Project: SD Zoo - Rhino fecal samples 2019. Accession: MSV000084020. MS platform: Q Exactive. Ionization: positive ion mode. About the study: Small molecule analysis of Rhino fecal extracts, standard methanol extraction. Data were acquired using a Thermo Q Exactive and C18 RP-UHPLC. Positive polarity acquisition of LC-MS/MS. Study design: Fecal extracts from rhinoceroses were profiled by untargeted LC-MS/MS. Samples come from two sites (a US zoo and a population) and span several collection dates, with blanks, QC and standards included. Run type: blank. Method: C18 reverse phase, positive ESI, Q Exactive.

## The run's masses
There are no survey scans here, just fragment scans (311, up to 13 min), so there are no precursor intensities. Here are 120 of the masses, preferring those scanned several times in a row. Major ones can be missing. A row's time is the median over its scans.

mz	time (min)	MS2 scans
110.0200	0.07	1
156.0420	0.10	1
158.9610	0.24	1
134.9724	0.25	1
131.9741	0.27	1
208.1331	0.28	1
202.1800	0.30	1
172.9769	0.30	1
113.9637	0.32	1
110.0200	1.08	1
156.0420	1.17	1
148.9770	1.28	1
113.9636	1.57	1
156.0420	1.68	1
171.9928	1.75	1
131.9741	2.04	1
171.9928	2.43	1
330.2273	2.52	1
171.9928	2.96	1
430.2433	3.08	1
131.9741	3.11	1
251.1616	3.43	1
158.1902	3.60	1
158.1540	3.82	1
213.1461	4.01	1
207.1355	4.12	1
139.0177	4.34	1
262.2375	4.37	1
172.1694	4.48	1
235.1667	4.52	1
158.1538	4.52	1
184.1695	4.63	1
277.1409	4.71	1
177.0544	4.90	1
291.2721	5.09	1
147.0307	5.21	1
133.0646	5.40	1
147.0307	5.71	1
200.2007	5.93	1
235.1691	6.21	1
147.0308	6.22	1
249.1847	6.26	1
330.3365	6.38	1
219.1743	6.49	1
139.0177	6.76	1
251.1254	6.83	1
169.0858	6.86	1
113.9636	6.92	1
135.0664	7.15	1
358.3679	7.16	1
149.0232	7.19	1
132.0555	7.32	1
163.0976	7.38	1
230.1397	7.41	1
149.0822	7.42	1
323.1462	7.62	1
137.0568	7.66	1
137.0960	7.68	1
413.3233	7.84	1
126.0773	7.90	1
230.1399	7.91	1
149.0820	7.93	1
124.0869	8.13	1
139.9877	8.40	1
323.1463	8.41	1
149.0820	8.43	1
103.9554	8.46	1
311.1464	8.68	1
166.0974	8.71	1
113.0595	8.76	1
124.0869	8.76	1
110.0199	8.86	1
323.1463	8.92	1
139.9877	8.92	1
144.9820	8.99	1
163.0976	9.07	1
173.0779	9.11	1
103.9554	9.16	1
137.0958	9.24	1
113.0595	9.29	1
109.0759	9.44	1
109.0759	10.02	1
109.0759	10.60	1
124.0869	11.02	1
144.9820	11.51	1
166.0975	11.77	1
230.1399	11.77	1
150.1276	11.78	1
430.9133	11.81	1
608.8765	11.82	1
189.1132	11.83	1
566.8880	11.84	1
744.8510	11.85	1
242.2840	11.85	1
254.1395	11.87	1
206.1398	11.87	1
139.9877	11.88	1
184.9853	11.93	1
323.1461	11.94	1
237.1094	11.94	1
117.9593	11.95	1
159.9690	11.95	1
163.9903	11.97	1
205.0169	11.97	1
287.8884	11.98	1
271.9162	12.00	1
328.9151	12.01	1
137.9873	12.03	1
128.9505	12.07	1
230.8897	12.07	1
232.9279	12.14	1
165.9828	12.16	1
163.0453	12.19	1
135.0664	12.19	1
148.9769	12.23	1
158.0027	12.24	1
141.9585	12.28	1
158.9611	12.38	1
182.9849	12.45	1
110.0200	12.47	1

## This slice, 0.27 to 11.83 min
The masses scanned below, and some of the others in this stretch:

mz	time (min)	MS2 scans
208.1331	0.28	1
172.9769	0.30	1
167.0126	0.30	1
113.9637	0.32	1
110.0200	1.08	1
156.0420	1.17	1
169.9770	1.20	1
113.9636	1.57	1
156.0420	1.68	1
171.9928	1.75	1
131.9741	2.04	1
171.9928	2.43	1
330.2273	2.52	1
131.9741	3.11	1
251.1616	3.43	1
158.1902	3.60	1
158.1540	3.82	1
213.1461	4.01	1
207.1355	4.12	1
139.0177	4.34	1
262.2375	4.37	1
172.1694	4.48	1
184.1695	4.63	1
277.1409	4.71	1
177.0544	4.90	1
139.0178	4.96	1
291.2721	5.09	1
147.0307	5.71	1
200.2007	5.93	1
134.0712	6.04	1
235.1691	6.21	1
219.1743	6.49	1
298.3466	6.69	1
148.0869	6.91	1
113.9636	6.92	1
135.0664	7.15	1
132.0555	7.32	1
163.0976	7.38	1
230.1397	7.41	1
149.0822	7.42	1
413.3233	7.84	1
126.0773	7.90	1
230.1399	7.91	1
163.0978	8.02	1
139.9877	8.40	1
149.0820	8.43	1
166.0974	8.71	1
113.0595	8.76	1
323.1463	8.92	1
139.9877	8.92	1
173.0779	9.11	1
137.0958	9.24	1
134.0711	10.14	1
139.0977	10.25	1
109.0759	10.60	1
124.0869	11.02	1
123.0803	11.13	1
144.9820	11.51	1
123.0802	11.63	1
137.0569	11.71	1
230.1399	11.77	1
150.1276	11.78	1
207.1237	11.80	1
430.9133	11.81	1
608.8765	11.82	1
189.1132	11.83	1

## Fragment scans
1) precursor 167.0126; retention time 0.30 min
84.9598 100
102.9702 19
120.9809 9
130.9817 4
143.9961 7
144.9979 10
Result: Reads as inorganic or metal-containing ion.

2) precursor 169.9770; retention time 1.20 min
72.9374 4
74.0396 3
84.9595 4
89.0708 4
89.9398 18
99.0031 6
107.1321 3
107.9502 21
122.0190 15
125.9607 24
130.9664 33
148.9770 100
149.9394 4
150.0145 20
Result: Reads as inorganic or metal-containing ion.

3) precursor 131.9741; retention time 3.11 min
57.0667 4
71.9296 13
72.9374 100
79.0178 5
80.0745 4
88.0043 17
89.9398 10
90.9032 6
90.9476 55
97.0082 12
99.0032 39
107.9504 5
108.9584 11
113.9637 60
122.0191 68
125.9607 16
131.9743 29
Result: Reads as inorganic or metal-containing ion.

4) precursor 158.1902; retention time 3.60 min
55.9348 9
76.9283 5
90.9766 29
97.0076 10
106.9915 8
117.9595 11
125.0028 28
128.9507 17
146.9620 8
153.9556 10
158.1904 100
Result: Tentative composition C10H24N+. This scan alone may not settle the call.

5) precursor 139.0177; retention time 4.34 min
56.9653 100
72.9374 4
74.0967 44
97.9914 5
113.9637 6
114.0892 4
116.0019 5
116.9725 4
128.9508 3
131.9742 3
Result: Reads as inorganic or metal-containing ion.

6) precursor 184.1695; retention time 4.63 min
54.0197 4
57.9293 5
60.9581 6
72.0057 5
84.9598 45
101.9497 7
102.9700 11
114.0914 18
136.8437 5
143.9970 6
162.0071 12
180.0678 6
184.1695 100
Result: Tentative composition C11H22NO+.

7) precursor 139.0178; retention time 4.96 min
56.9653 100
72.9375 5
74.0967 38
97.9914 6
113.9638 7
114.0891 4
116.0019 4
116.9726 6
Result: Reads as inorganic or metal-containing ion.

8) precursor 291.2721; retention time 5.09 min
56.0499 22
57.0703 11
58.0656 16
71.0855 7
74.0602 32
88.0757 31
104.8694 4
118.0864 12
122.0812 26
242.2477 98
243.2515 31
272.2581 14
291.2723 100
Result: Tentatively N,N-bis(2-hydroxyethyl)dodecan-1-amine oxide, CCCCCCCCCCCC[N+]([O-])(CCO)CCO or a related isomer (C16H35NO3, [M+H]+). Class: Organonitrogen compounds. What was isolated is the M+1 isotope of that ion.

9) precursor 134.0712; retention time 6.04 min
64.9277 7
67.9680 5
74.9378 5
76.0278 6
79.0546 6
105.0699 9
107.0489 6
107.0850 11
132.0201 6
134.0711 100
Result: Tentative composition C7H8N3+.

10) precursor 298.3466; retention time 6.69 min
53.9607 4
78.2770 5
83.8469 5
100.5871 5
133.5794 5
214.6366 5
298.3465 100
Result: Tentative composition C20H44N+. This scan alone may not settle the call.

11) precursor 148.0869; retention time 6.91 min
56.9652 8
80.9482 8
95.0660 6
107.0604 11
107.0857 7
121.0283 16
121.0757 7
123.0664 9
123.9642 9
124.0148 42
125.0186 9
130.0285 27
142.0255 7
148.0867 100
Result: Tentative composition C8H10N3+. May be an in-source fragment.

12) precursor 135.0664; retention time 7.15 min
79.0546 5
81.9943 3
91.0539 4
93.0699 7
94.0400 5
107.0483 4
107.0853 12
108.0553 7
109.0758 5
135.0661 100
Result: Tentative composition C6H7N4+.

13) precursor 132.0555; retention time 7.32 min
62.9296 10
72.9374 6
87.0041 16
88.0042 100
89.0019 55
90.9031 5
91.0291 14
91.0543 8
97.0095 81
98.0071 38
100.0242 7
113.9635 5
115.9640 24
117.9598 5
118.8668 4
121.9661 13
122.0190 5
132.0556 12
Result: Tentative composition C7H6N3+. Another ion of the same compound would help confirm this. Much of the strong signal is not assigned to this ion.

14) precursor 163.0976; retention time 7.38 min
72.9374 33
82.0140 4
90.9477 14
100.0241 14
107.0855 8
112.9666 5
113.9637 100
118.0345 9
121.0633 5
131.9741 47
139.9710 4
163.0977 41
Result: Tentative composition C8H11N4+. The call may need more than this one scan. Much of the strong signal is not assigned to this ion.

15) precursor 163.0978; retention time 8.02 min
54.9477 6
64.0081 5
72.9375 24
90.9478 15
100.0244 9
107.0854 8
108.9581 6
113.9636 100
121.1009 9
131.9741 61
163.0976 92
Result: Tentative composition C8H11N4+. The call may need more than this one scan. Much of the strong signal is not assigned to this ion.

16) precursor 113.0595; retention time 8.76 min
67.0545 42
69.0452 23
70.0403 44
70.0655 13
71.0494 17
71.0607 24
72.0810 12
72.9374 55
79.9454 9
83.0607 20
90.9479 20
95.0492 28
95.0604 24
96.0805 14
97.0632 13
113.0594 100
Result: Precursor loses H2O to 95.0492, C2H2O to 71.0494, CH2O2 to 67.0545. Small ions: 95.0492 C6H7O+, 83.0607 C4H7N2+, 71.0607 C3H7N2+, 71.0494 C4H7O+, 70.0403 C2H4N3+, 69.0452 C3H5N2+, 67.0545 C5H7+.

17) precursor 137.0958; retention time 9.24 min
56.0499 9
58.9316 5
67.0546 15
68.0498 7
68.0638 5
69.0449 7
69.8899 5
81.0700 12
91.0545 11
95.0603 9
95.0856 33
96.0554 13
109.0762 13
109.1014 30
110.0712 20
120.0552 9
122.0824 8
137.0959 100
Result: The ion is C9H13O+.

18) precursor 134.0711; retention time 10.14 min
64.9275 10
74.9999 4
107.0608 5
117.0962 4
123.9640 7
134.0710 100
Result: Tentative composition C7H8N3+.

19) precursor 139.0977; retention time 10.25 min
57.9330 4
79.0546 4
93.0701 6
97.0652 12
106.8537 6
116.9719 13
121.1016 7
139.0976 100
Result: Tentative composition C6H11N4+.

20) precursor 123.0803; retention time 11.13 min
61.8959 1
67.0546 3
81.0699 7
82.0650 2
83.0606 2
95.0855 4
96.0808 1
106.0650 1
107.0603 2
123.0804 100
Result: C8H11O+; most likely C8H10O as [M+H]+. No structure assigned. This scan alone may not settle the call.
Peak assignments: 123.0804 C8H11O+ (precursor); 95.0855 C7H11+ (CO lost); 81.0699 C6H9+ (C2H2O lost); 67.0546 C5H7+ (C3H4O lost)
Structure candidates for C8H10O [M+H]+, most likely first: 2-Phenylethanol, OCCc1ccccc1, p=0.15; 4-Ethylphenol, CCc1ccc(O)cc1, p=0.05; 2,6-Xylenol, Cc1cccc(C)c1O, p=0.04; 2-Methylbenzyl alcohol, Cc1ccccc1CO, p=0.04; 3,4-Xylenol, Cc1ccc(O)cc1C, p=0.03; other, p=0.69

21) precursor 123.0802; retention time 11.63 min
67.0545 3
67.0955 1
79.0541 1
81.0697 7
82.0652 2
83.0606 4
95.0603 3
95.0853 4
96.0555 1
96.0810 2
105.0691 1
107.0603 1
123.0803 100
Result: C8H11O+; most likely C8H10O as [M+H]+. No structure assigned. This scan alone may not settle the call.
Peak assignments: 123.0803 C8H11O+ (precursor); 105.0691 C8H9+ (H2O lost); 95.0853 C7H11+ (CO lost); 81.0697 C6H9+ (C2H2O lost); 79.0541 C6H7+ (C2H4O lost); 67.0545 C5H7+ (C3H4O lost)
Structure candidates for C8H10O [M+H]+, most likely first: 2-Phenylethanol, OCCc1ccccc1, p=0.15; 4-Ethylphenol, CCc1ccc(O)cc1, p=0.05; 2,6-Xylenol, Cc1cccc(C)c1O, p=0.04; 2-Methylbenzyl alcohol, Cc1ccccc1CO, p=0.04; 3,4-Xylenol, Cc1ccc(O)cc1C, p=0.03; other, p=0.69

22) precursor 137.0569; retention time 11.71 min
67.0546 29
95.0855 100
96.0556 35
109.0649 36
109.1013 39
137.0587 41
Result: Tentative composition C6H10NaO2+. May be an in-source fragment.

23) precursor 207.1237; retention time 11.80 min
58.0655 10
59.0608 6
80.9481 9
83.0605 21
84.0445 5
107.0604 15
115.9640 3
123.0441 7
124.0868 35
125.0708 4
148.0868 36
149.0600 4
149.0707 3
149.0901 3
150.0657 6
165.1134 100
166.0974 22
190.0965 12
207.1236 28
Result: C10H15N4O+; most likely C10H14N4O as [M+H]+. No structure assigned.
Peak assignments: 207.1236 C10H15N4O+ (precursor); 166.0974 C8H12N3O+ (C2H3N lost); 165.1134 C8H13N4+ (C2H2O lost); 150.0657 C7H8N3O+ (C3H7N lost); 148.0868 C8H10N3+ (C2H5NO lost); 125.0708 C6H9N2O+ (C4H6N2 lost); 124.0868 C6H10N3+ (C4H5NO lost); 107.0604 C6H7N2+; 84.0445 C4H6NO+; 83.0605 C4H7N2+; 59.0608 C2H7N2+; 58.0655 C3H8N+

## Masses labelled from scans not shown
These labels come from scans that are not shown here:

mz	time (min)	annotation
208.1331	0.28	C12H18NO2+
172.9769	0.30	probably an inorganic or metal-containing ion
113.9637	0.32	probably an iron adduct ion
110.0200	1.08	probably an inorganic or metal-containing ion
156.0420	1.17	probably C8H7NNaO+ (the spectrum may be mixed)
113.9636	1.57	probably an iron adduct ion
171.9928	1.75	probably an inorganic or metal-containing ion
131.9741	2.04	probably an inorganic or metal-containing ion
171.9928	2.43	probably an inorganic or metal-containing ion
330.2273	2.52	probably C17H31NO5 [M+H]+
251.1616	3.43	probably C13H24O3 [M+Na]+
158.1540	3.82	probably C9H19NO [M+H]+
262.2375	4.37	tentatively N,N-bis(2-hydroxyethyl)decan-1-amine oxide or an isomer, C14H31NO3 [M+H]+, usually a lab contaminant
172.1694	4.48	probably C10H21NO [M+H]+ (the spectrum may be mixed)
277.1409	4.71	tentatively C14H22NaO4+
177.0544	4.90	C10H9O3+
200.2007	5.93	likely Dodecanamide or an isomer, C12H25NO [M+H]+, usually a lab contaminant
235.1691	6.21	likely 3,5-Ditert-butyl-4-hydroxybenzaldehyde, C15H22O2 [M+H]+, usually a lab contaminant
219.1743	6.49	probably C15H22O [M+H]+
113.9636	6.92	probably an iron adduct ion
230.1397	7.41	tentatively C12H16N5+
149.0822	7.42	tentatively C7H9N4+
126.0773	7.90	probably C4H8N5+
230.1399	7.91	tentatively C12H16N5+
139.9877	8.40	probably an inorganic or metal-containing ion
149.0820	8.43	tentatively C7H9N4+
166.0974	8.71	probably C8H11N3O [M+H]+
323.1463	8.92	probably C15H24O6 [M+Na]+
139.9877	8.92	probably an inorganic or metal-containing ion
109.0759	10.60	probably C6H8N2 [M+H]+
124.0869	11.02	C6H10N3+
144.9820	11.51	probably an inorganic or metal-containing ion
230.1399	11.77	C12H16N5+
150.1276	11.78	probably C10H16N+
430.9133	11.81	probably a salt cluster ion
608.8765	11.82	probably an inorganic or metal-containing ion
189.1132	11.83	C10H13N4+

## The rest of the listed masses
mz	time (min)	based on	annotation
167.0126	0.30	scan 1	probably an inorganic or metal-containing ion
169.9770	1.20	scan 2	probably an inorganic or metal-containing ion
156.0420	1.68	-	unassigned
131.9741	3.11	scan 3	probably an inorganic or metal-containing ion
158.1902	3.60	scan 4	tentatively C10H24N+
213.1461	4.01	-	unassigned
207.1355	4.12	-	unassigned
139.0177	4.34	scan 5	probably an inorganic or metal-containing ion
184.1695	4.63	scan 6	tentatively C11H22NO+
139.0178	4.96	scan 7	probably an inorganic or metal-containing ion
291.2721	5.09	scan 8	perhaps an isotope peak of C16H36NO3+
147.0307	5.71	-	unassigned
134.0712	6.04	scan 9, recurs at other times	tentatively C7H8N3+ (perhaps background, or a peak's tail)
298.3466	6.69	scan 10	tentatively C20H44N+
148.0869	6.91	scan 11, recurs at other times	tentatively C8H10N3+ (perhaps background, or a peak's tail)
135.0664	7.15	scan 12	tentatively C6H7N4+
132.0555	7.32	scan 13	tentatively C7H6N3+ (the spectrum may be mixed)
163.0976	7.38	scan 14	tentatively C8H11N4+ (the spectrum may be mixed)
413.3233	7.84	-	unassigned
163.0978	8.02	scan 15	tentatively C8H11N4+ (the spectrum may be mixed)
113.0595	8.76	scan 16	unassigned
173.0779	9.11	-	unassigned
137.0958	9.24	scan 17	probably C9H13O+
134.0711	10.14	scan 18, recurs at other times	tentatively C7H8N3+ (perhaps background, or a peak's tail)
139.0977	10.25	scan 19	tentatively C6H11N4+
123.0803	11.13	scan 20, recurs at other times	probably C8H10O [M+H]+ (perhaps background, or a peak's tail)
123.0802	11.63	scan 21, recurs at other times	probably C8H10O [M+H]+ (perhaps background, or a peak's tail)
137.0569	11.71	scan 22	tentatively C6H10NaO2+
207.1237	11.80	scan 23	probably C10H14N4O [M+H]+